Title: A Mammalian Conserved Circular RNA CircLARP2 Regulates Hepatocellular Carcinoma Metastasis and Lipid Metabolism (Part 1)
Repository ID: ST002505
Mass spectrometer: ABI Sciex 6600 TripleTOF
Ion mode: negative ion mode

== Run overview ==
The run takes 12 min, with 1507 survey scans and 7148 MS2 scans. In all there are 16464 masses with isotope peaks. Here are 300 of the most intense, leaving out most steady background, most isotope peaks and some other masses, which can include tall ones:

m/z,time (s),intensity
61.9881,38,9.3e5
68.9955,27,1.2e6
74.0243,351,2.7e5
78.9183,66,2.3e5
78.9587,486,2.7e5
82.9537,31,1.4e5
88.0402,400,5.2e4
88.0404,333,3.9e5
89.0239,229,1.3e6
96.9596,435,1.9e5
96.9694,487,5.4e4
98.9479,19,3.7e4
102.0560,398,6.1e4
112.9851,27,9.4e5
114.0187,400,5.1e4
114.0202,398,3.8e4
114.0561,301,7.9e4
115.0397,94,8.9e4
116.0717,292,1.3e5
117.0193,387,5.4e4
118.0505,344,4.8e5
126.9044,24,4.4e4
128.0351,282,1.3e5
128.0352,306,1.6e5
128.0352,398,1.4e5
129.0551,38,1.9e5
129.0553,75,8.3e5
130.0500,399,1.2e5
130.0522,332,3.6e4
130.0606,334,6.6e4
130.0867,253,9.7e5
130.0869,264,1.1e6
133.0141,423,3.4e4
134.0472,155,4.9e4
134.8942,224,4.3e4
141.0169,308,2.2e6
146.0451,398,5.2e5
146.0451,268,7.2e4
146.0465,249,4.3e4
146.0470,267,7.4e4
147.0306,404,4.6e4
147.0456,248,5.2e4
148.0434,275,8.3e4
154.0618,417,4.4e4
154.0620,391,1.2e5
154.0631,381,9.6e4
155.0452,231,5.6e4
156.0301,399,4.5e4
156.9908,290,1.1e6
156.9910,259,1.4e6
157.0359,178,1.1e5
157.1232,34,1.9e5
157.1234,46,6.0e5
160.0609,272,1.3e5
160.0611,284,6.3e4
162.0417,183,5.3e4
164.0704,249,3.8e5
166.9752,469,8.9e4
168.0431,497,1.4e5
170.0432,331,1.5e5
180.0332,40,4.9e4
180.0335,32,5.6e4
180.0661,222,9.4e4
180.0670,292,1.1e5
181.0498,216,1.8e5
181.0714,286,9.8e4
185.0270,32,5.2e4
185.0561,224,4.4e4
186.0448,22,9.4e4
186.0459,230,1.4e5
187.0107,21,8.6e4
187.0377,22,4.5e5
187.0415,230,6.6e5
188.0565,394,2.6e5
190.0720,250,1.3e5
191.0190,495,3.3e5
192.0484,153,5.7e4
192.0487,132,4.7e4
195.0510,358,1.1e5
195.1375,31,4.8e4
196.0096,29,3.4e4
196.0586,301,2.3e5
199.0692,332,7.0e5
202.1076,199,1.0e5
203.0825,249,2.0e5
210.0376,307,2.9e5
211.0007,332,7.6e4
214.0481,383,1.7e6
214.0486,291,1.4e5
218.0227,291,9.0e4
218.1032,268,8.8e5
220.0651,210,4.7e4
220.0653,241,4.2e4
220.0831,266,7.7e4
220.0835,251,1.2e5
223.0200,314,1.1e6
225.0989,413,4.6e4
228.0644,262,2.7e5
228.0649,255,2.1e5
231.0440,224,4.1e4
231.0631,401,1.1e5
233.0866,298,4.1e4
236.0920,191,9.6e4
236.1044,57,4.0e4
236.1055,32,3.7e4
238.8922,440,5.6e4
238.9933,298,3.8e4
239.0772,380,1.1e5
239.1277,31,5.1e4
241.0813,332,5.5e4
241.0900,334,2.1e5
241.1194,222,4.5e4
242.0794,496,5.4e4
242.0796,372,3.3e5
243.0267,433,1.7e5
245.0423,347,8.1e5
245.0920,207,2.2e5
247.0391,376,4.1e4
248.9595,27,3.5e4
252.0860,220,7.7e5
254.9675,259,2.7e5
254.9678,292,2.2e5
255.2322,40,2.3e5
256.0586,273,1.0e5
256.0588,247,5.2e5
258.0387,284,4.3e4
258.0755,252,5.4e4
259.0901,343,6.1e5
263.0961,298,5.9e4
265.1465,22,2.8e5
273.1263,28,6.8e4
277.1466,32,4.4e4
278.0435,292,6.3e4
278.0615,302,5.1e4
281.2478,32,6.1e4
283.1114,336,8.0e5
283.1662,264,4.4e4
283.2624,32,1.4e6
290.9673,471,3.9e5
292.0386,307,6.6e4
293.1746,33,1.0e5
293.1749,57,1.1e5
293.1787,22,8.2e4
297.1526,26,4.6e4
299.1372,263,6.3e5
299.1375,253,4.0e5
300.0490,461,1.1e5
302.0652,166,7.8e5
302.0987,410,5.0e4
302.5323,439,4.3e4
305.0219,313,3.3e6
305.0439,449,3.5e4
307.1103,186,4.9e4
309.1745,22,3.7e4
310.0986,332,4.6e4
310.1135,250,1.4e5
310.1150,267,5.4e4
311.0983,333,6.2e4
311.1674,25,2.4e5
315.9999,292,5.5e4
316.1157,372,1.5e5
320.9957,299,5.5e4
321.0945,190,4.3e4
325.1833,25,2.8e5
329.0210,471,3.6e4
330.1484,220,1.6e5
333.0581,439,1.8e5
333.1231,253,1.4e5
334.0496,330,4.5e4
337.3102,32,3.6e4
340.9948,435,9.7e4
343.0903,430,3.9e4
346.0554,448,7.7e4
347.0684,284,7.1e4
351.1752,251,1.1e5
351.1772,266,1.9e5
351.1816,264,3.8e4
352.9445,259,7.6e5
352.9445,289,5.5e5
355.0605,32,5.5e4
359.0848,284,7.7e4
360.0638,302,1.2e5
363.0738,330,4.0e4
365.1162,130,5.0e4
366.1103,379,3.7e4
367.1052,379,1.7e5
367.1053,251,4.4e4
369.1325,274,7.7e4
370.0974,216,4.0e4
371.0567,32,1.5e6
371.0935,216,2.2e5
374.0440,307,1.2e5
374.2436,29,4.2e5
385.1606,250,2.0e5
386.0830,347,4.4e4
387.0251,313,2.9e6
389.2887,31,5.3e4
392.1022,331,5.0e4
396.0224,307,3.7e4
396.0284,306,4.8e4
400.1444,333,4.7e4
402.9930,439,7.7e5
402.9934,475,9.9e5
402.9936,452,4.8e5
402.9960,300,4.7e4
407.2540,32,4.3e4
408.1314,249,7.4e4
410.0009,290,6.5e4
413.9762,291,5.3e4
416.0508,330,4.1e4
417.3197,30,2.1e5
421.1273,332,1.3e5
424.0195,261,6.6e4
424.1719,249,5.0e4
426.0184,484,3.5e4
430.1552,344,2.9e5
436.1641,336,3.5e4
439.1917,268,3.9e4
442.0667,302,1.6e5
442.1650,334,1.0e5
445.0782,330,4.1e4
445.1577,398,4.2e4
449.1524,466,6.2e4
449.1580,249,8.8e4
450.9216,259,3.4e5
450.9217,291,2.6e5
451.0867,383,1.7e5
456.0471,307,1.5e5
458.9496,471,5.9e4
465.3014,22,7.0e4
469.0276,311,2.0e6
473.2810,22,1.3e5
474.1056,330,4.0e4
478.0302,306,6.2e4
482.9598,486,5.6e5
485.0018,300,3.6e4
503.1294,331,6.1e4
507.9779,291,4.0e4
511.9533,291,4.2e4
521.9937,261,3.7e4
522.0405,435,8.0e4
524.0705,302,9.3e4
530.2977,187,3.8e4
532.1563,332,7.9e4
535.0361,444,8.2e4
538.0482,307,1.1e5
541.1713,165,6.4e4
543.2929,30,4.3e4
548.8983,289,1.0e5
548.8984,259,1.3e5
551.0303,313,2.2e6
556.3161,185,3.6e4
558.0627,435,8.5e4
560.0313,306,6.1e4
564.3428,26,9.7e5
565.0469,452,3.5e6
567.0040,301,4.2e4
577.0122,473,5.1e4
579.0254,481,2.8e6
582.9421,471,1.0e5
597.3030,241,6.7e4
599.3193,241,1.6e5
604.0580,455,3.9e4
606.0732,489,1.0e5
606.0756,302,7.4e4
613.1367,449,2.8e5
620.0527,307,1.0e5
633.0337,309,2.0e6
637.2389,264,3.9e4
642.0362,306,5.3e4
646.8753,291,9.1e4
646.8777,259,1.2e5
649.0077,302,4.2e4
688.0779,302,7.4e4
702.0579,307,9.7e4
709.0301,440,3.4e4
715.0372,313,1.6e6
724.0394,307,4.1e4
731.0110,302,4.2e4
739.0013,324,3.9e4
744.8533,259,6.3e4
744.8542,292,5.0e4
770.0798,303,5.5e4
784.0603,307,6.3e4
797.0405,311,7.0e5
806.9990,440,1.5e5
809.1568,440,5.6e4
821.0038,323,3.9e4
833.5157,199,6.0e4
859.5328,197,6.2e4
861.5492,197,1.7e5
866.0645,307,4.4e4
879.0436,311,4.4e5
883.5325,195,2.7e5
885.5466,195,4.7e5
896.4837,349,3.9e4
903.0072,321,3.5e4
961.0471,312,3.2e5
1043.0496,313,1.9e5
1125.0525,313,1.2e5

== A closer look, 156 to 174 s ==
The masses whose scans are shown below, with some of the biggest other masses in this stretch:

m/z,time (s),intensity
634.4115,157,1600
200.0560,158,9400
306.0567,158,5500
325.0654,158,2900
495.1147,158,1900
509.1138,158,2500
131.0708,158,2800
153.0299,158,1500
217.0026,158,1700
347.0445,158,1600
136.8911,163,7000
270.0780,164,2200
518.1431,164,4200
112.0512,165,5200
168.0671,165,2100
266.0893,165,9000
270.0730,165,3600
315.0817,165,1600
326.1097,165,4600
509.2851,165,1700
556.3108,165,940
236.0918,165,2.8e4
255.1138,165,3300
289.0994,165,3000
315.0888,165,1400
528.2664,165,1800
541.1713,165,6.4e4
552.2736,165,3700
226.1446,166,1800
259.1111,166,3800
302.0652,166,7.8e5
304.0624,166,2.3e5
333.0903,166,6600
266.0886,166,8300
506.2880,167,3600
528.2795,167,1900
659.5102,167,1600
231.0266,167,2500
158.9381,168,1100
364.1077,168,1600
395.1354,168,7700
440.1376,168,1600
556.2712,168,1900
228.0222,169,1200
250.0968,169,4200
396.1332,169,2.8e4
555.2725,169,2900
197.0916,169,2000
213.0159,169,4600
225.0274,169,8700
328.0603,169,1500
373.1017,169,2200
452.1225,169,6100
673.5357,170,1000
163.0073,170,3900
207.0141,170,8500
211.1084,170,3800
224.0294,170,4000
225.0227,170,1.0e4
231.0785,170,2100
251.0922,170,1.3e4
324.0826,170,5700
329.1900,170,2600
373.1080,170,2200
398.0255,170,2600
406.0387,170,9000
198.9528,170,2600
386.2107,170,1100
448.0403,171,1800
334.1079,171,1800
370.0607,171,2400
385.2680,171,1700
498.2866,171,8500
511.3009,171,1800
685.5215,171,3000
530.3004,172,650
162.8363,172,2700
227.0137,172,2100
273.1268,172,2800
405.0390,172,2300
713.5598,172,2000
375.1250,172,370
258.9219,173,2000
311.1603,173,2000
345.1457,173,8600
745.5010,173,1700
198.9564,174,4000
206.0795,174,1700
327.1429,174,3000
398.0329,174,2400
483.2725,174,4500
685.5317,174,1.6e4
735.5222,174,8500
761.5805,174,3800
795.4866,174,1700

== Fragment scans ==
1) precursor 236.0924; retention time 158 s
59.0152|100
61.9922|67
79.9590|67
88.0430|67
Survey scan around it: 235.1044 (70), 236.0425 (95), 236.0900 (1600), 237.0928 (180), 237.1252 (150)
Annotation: Composition C12H14NO4-; not identified further. A better scan would help confirm this. Much of the strong signal is not assigned to this ion.

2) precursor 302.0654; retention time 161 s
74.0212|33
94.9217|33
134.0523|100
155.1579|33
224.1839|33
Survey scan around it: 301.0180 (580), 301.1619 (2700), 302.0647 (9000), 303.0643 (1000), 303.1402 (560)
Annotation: Ion formula probably C10H13ClN5O4-. Another ion of the same compound would help confirm this. Much of the strong signal is not assigned to this ion.

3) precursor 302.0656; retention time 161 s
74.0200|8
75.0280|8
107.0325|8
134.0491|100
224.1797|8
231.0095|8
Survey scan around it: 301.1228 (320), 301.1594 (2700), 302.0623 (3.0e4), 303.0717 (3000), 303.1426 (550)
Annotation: Likely Adenosine, Nc1ncnc2c1ncn2C1OC(CO)C(O)C1O (C10H13N5O4, [M+Cl]-).
Annotated peaks:
  134.0491: C4H9ClN3-
Structure candidates for C10H13N5O4 [M+Cl]-, most likely first:
  Adenosine, Nc1ncnc2c1ncn2C1OC(CO)C(O)C1O 80%
  none of these 20%

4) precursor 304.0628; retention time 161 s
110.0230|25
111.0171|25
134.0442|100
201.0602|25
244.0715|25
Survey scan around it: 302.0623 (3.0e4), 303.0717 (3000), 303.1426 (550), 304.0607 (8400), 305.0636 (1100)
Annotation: Likely Adenosine, Nc1ncnc2c1ncn2C1OC(CO)C(O)C1O (C10H13N5O4, [M+Cl]-). What was isolated is the M+2 isotope of that ion.

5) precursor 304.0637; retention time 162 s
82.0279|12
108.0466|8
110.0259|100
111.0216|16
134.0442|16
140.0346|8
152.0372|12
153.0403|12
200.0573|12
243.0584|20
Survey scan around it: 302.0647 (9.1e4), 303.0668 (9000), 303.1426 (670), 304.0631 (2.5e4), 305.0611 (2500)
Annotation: Tentatively Adenosine, Nc1ncnc2c1ncn2C1OC(CO)C(O)C1O (C10H13N5O4, [M+Cl]-). What was isolated is the M+2 isotope of that ion.

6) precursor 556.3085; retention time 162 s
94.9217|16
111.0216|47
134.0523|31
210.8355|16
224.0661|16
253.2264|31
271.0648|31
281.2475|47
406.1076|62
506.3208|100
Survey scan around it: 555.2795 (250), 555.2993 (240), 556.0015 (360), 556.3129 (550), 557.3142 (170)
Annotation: Ion formula probably C26H48NNaO8P-. Another ion of the same compound would help confirm this. Much of the strong signal is not assigned to this ion. The spectrum may be mixed.

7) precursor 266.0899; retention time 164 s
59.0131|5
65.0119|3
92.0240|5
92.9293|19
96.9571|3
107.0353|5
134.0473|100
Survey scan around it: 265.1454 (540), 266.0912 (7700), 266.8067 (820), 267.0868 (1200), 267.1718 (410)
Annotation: Comes out with scan 3, and the two masses fit one molecule, C10H13N5O4, as [M+Cl]- there and [M-H]- here. Likely Adenosine, Nc1ncnc2c1ncn2C1OC(CO)C(O)C1O (C10H13N5O4, [M-H]-).
Annotated peaks:
  59.0131: C2H3O2-
  92.0240: C4H2N3-
  134.0473: C5H4N5- deprotonated adenine
Structure candidates for C10H13N5O4 [M-H]-, most likely first:
  Adenosine, Nc1ncnc2c1ncn2C1OC(CO)C(O)C1O 77%
  none of these 23%

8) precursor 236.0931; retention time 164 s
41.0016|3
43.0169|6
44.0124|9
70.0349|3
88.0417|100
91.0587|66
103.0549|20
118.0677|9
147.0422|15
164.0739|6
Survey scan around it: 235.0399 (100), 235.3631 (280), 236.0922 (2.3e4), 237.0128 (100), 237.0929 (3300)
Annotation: Ion C12H14NO4-, likely [M-H]- of C12H15NO4; structure open. A better scan would help confirm this.
Annotated peaks:
  44.0124: CH2NO-
  88.0417: C3H6NO2-
  103.0549: C8H7-
  118.0677: C8H8N-
Structure candidates for C12H15NO4 [M-H]-, most likely first:
  N-lactoyl-phenylalanine, CC(O)C(=O)NC(Cc1ccccc1)C(=O)O 14%
  2-[(2-methoxyacetyl)amino]-3-phenylpropanoic acid, COCC(=O)NC(Cc1ccccc1)C(=O)O 5%
  none of these 81%

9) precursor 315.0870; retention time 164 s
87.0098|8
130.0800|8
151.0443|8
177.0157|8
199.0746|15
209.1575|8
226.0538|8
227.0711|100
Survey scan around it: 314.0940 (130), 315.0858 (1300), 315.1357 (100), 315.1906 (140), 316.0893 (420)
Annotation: Ion formula probably C17H15O6-. A better scan would help confirm this.
Annotated peaks:
  87.0098: C3H3O3-
  199.0746: C13H11O2-
  227.0711: C14H11O3-

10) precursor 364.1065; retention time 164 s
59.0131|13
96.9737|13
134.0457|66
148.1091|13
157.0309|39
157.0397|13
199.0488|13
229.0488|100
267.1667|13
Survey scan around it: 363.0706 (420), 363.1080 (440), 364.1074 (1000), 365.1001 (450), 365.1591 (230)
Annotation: Tentative formulas, best first: C16H19N3O5P- 0.69; C17H19ClN3O4- 0.15. The first would be C16H20N3O5P as [M-H]-. If C16H19N3O5P-: assigned product ions: 199.0488 C4H12N2O5P-, 59.0131 C2H3O2-.

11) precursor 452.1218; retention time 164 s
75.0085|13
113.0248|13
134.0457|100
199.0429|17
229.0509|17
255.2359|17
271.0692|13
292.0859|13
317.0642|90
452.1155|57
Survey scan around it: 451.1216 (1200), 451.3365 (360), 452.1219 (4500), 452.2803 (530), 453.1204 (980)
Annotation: Tentative formulas, best first: C20H22NO11- 0.74; C21H26NO6S2- 0.09. If C20H22NO11-: assigned ions: 317.0642 C16H13O7-, 229.0509 C13H9O4-, 134.0457 C4H8NO4-, 113.0248 C5H5O3-, 75.0085 C2H3O3-.

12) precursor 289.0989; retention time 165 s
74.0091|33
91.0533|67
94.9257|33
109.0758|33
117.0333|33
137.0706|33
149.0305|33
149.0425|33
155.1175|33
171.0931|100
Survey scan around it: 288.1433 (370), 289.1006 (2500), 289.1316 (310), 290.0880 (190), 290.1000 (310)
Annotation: Ion C15H17N2O2S-, likely [M-H]- of C15H18N2O2S; structure open. A better scan would help confirm this.
Annotated peaks:
  109.0758: C6H9N2-
  117.0333: C8H5O-
  137.0706: C7H9N2O-
  149.0425: C9H9S-
  171.0931: C11H11N2-
Structure candidates for C15H18N2O2S [M-H]-, most likely first:
  CC1(C)CN2C(=O)C(NC(=O)Cc3ccccc3)C2S1 (in silico) 16%
  none of these 84%

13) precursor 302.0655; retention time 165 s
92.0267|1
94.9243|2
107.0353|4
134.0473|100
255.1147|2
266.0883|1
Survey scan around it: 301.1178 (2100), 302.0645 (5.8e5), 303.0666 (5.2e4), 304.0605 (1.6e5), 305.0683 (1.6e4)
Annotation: Likely Adenosine, Nc1ncnc2c1ncn2C1OC(CO)C(O)C1O (C10H13N5O4, [M+Cl]-).
Structure candidates for C10H13N5O4 [M+Cl]-, most likely first:
  Adenosine, Nc1ncnc2c1ncn2C1OC(CO)C(O)C1O 82%
  none of these 18%

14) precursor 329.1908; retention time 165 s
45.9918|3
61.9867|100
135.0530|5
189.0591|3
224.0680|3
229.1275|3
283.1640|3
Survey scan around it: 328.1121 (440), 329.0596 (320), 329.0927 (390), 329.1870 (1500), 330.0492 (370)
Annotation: Tentative formulas, best first: C16H29N2O3S- 0.33.

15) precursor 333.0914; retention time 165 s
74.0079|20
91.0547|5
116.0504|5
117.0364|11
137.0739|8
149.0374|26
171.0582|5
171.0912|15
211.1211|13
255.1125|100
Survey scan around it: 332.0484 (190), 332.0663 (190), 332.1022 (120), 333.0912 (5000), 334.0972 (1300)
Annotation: Ion C16H17N2O4S-, likely [M-H]- of C16H18N2O4S; structure open.
Annotated peaks:
  74.0079: C2H4NS-
  91.0547: C7H7-
  116.0504: C8H6N-
  117.0364: C5H9OS-
  149.0374: C4H9N2O2S-
  171.0582: C7H11N2OS-
  171.0912: C11H11N2-
  255.1125: C15H15N2O2-
Structure candidates for C16H18N2O4S [M-H]-, most likely first:
  benzylpenicillenic acid, CC(C)(S)C(NC=C1N=C(Cc2ccccc2)OC1=O)C(=O)O 35%
  Penicillin G, CC1(C)SC2C(NC(=O)Cc3ccccc3)C(=O)N2C1C(=O)O 19%
  benzylpenillic acid, CC1(C)SC2C(C(=O)O)N=C(Cc3ccccc3)N2C1C(=O)O 6%
  CC1(C)SC(C2N=C(Cc3ccccc3)OC2=O)NC1C(=O)O 4%
  none of these 36%

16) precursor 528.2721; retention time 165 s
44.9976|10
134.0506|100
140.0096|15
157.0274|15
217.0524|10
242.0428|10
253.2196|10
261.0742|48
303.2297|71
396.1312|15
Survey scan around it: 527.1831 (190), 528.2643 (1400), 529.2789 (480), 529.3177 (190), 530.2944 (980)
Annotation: Ion C26H43NO8P-, likely [M-H]- of C26H44NO8P; structure open. Likely class: Glycerophospholipids. A better scan would help confirm this.
Annotated peaks:
  44.9976: CHO2-
  157.0274: C3H10O5P-
  242.0428: C6H13NO7P-
  253.2196: C16H29O2-
  303.2297: C20H31O2-
Structure candidates for C26H44NO8P [M-H]-, most likely first:
  CCCCCC=CCC=CCC=CCC=CCCCC(=O)OC(COC=O)COP(=O)(O)OCCN (in silico) 9%
  CCCCCC=CCC=CCC=CCC=CCCCC(=O)OCC(COP(=O)(O)OCCN)OC=O (in silico) 4%
  none of these 87%

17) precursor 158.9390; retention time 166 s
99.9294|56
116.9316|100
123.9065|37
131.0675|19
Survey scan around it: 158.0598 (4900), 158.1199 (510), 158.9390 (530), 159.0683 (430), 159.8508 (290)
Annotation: Reads as inorganic or metal-containing ion. The spectrum may be mixed.

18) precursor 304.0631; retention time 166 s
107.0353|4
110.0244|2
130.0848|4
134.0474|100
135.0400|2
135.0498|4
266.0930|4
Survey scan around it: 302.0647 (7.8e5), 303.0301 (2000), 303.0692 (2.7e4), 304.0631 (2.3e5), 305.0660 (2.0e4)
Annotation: Tentatively Adenosine, Nc1ncnc2c1ncn2C1OC(CO)C(O)C1O or a related isomer (C10H13N5O4, [M+Cl]-). What was isolated is the M+2 isotope of that ion.

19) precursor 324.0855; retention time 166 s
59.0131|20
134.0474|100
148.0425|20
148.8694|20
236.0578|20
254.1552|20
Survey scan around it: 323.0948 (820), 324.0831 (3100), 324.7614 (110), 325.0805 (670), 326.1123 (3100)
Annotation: Fragments with one fitting formula: 59.0131 C2H3O2-. Tentative formulas, best first: C15H15FNO6- 0.15; C10H18N3O7S- 0.09.

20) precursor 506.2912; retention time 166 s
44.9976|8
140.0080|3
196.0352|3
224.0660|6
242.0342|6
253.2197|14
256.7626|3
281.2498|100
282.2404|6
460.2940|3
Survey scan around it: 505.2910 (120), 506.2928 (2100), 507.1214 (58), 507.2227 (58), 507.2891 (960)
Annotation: Ion C24H45NO8P-, likely [M-H]- of C24H46NO8P; structure open. Likely class: Glycerophospholipids. A better scan would help confirm this.
Annotated peaks:
  44.9976: CHO2-
  253.2197: C16H29O2-
  281.2498: C18H33O2-
Structure candidates for C24H46NO8P [M-H]-, most likely first:
  CCCCCCCCC=CCCCCCCCC(=O)OCC(COP(=O)(O)OCCN)OC=O (in silico) 14%
  CCCCCCCCC=CCCCCCCCC(=O)OC(COC=O)COP(=O)(O)OCCN (in silico) 7%
  none of these 79%

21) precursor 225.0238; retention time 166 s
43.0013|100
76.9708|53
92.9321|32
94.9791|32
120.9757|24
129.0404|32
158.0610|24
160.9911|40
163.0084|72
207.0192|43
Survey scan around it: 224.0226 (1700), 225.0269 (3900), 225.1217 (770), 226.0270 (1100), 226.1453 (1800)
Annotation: Unknown.

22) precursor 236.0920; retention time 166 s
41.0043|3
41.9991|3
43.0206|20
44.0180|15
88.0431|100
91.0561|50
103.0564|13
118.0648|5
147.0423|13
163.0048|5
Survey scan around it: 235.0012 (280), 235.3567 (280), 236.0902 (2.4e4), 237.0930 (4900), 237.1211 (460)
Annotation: Composition C12H14NO4-; not identified further. A better scan would help confirm this. Much of the strong signal is not assigned to this ion.

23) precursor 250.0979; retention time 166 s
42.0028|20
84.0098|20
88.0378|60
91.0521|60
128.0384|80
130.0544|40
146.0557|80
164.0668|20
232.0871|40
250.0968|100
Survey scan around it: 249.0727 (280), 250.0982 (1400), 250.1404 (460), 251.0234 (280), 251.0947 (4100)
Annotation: Precursor loses H2O to 232.0871. Fragments with one fitting formula: 84.0098 C3H2NO2-.

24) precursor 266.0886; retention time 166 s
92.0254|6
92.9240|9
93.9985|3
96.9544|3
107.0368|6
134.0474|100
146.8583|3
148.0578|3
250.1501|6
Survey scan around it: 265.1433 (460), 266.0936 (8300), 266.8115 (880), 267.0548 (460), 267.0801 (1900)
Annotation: Likely Adenosine, Nc1ncnc2c1ncn2C1OC(CO)C(O)C1O (C10H13N5O4, [M-H]-).
Annotated peaks:
  92.0254: C4H2N3-
  107.0368: C4H3N4-
  134.0474: C5H4N5- deprotonated adenine
Structure candidates for C10H13N5O4 [M-H]-, most likely first:
  Adenosine, Nc1ncnc2c1ncn2C1OC(CO)C(O)C1O 77%
  none of these 23%

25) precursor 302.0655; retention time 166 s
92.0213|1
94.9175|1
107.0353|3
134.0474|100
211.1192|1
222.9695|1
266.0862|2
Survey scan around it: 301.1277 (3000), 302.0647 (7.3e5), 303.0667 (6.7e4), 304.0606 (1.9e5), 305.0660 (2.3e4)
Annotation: Likely Adenosine, Nc1ncnc2c1ncn2C1OC(CO)C(O)C1O or a close isomer (C10H13N5O4, [M+Cl]-).
Structure candidates for C10H13N5O4 [M+Cl]-, most likely first:
  Adenosine, Nc1ncnc2c1ncn2C1OC(CO)C(O)C1O 30%
  none of these 70%

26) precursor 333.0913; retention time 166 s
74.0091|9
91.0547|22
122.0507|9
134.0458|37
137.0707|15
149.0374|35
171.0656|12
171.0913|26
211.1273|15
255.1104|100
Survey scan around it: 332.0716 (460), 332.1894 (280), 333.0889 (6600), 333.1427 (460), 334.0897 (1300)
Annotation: Ion C16H17N2O4S-, likely [M-H]- of C16H18N2O4S; structure open.
Annotated peaks:
  91.0547: C7H7-
  134.0458: C4H8NO4-
  137.0707: C7H9N2O-
  149.0374: C4H9N2O2S-
  171.0656: C8H11O4-
  171.0913: C11H11N2-
Structure candidates for C16H18N2O4S [M-H]-, most likely first:
  Penicillin G, CC1(C)SC2C(NC(=O)Cc3ccccc3)C(=O)N2C1C(=O)O 16%
  benzylpenillic acid, CC1(C)SC2C(C(=O)O)N=C(Cc3ccccc3)N2C1C(=O)O 14%
  benzylpenicillenic acid, CC(C)(S)C(NC=C1N=C(Cc2ccccc2)OC1=O)C(=O)O 9%
  none of these 61%

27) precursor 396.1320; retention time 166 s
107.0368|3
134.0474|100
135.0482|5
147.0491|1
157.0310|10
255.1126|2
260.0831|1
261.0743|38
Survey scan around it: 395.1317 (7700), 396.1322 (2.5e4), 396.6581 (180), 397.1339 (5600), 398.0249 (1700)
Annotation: Tentative formulas, best first: C15H26NO9S- 0.22.

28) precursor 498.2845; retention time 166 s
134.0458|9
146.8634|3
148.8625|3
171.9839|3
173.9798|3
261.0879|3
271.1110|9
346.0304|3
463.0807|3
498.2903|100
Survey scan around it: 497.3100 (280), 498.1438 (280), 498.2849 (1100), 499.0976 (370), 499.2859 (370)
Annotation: Ion formula probably C26H44NO6S-. A better scan would help confirm this.
Annotated peaks:
  134.0458: C4H8NO4-
  271.1110: C20H15O-
  498.2903: C26H44NO6S- precursor
Structure candidates for C26H45NO6S [M-H]-, most likely first:
  Taurodeoxycholic acid, CC(CCC(=O)NCCS(=O)(=O)O)C1CCC2C3CCC4CC(O)CCC4(C)C3CC(O)C12C 18%
  none of these 82%

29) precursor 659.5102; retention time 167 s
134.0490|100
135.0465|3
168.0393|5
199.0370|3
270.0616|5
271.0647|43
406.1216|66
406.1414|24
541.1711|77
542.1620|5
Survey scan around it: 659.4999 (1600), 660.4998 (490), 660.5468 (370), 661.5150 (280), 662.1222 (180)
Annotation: Ion formula probably C36H72N2O6P-. A better scan would help confirm this.

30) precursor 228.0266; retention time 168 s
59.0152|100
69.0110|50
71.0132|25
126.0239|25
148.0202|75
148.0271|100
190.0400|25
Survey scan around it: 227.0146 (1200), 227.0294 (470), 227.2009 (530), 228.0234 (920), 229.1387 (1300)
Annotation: Fragments with one fitting formula: 71.0132 C3H3O2-, 69.0110 C2HN2O-, 59.0152 C2H3O2-.

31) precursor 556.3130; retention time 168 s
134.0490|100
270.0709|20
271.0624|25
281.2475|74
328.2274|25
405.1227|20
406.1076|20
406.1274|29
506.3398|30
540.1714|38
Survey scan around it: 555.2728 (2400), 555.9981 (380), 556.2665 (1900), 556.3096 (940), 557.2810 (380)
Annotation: A weak lead: LPC 18:1, C26H52NO7P, [M+Cl]-. A better scan would help confirm this. The spectrum may be mixed.
Annotated peaks:
  281.2475: C18H33O2-
  328.2274: C14H35NO5P-

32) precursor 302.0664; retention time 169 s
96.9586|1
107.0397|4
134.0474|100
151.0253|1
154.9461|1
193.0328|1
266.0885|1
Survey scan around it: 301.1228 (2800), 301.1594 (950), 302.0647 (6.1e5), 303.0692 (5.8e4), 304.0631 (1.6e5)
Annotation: Likely Adenosine, Nc1ncnc2c1ncn2C1OC(CO)C(O)C1O or a close isomer (C10H13N5O4, [M+Cl]-).
Structure candidates for C10H13N5O4 [M+Cl]-, most likely first:
  Adenosine, Nc1ncnc2c1ncn2C1OC(CO)C(O)C1O 22%
  2-(hydroxymethyl)-5-(2-imino-1H-purin-9-yl)oxolane-3,4-diol, N=c1nc2c(c[nH]1)ncn2C1OC(CO)C(O)C1O 4%
  none of these 74%

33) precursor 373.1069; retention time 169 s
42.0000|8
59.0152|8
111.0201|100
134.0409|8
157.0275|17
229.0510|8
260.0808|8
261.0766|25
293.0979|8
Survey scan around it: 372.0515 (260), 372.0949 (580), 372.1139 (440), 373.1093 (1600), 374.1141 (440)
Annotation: Fragments with one fitting formula: 59.0152 C2H3O2-. Tentative formulas, best first: C15H21N2O7S- 0.34.

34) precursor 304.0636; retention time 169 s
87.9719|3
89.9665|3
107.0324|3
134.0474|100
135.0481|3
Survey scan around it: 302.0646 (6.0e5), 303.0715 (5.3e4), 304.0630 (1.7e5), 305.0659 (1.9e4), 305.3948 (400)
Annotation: Tentatively Adenosine, Nc1ncnc2c1ncn2C1OC(CO)C(O)C1O or a related isomer (C10H13N5O4, [M+Cl]-). What was isolated is the M+2 isotope of that ion.

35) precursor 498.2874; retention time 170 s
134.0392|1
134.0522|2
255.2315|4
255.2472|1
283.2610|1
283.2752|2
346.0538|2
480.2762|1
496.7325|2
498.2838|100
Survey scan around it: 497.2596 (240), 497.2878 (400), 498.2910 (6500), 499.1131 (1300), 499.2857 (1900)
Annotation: Ion formula probably C26H44NO6S-. A better scan would help confirm this.

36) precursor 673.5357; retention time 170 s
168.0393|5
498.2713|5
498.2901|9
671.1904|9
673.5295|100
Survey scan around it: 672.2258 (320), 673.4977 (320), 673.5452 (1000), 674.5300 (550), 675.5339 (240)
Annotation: Ion formula probably C37H74N2O6P-. A better scan would help confirm this.

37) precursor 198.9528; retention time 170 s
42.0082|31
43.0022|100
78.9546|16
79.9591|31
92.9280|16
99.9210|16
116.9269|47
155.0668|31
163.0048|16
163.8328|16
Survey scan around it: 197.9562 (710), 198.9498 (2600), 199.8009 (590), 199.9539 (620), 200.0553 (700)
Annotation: Reads as inorganic or metal-containing ion. A better scan would help confirm this.

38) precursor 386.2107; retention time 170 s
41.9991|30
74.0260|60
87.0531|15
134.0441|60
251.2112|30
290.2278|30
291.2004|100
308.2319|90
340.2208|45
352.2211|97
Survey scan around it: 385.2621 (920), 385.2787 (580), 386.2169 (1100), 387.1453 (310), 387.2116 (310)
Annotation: Ion C18H32N3O4S-, likely [M-H]- of C18H33N3O4S; structure open. A better scan would help confirm this.
Annotated peaks:
  41.9991: CNO-
  74.0260: C2H4NO2-
  134.0441: C4H8NO4-
  251.2112: C15H27N2O-
  291.2004: C15H31O3S-
  308.2319: C17H30N3O2-
  340.2208: C17H30N3O4-
  352.2211: C18H30N3O4-

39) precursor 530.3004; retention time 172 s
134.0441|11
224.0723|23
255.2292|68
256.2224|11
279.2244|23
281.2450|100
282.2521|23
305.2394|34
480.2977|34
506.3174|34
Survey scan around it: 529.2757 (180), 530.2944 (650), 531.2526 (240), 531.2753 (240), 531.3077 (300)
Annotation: Ion formula probably C24H50ClNO7P-. A better scan would help confirm this. Much of the strong signal is not assigned to this ion.

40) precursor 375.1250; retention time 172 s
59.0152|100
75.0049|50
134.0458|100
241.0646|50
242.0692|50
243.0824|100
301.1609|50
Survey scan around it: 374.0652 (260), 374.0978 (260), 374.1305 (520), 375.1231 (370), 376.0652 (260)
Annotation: Ion formula probably C20H20FO6-. The spectrum may be mixed.
Annotated peaks:
  59.0152: C2H3O2-
  243.0824: C15H12FO2-

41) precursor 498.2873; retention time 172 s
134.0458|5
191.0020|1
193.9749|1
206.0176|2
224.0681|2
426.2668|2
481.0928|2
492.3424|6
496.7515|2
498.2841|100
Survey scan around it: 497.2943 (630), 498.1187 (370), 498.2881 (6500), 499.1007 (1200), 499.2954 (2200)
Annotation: Ion formula probably C26H44NO6S-. A better scan would help confirm this.

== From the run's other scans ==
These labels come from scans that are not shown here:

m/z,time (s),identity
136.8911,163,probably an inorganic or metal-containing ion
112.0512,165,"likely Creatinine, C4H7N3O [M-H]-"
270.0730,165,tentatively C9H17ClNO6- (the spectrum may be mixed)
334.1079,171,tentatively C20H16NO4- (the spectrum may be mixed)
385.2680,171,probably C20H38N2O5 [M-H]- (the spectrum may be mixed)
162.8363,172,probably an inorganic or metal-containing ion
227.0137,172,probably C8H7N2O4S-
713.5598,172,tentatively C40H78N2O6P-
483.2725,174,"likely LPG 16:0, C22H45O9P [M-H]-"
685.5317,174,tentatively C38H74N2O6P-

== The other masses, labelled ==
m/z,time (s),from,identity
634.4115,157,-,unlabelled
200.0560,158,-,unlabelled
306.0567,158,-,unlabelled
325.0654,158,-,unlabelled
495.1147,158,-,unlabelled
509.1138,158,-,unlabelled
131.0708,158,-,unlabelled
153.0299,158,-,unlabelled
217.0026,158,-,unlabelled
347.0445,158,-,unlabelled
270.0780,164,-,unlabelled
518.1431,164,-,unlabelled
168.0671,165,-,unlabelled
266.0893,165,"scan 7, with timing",probably [M-H]- of the molecule that gives 302.0652 (likely Adenosine)
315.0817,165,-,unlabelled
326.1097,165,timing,probably [M+CH3COO]- of the molecule that gives 302.0652 (likely Adenosine)
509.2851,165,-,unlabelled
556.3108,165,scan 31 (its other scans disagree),"tentatively LPC 18:1, C26H52NO7P [M+Cl]- (the spectrum may be mixed)"
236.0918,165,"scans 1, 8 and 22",probably C12H15NO4 [M-H]-
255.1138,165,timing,probably an in-source fragment of the molecule that gives 333.0903 (C16H18N2O4S)
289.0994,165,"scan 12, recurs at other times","probably C15H18N2O2S [M-H]- (perhaps background, or a peak's tail)"
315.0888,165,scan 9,tentatively C17H15O6-
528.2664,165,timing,probably [M+Na-2H]- of the molecule that gives 506.2880 (C24H46NO8P)
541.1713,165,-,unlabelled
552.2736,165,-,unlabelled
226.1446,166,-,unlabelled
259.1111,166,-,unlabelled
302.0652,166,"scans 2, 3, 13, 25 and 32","likely Adenosine, C10H13N5O4 [M+Cl]-"
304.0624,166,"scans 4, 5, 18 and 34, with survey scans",probably an isotope peak of 302.0652
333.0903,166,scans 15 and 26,probably C16H18N2O4S [M-H]-
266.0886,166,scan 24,"likely Adenosine, C10H13N5O4 [M-H]-"
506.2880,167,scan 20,probably C24H46NO8P [M-H]-
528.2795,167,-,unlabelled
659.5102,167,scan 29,tentatively C36H72N2O6P-
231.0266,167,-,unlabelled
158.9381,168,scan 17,probably an inorganic or metal-containing ion
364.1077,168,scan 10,unlabelled
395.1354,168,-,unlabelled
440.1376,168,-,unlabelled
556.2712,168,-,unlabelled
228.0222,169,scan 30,unlabelled
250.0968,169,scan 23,unlabelled
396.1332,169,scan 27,unlabelled
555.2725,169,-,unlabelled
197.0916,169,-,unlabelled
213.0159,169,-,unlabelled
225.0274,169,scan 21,unlabelled
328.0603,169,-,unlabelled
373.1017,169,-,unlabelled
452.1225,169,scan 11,unlabelled
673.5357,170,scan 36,tentatively C37H74N2O6P-
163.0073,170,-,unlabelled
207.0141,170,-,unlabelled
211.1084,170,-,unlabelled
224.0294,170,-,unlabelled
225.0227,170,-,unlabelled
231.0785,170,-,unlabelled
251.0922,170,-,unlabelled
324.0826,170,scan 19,unlabelled
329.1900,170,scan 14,unlabelled
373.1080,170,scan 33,unlabelled
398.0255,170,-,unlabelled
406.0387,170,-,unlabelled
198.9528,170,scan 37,probably an inorganic or metal-containing ion
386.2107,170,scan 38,probably C18H33N3O4S [M-H]-
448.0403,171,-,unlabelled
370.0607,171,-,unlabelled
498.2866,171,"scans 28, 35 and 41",tentatively C26H44NO6S-
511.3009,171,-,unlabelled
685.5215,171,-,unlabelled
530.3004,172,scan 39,tentatively C24H50ClNO7P- (the spectrum may be mixed)
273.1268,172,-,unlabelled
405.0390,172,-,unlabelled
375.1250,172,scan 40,tentatively C20H20FO6- (the spectrum may be mixed)
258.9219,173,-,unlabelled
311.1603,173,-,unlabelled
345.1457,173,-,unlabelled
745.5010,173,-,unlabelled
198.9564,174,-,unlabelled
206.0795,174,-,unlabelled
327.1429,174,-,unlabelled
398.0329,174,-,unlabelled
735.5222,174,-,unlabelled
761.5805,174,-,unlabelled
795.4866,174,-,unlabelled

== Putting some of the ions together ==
- At 166 s, 3 masses probably come from one molecule, likely Adenosine (C10H13N5O4): 302.0652 [M+Cl]-, 266.0893 [M-H]- and 326.1097 [M+CH3COO]-.
- At 166 s, 2 masses probably come from one molecule, C16H18N2O4S: 333.0903 [M-H]- and 255.1138 fragment.
- At 167 s, 2 masses probably come from one molecule, C24H46NO8P: 506.2880 [M-H]- and 528.2664 [M+Na-2H]-.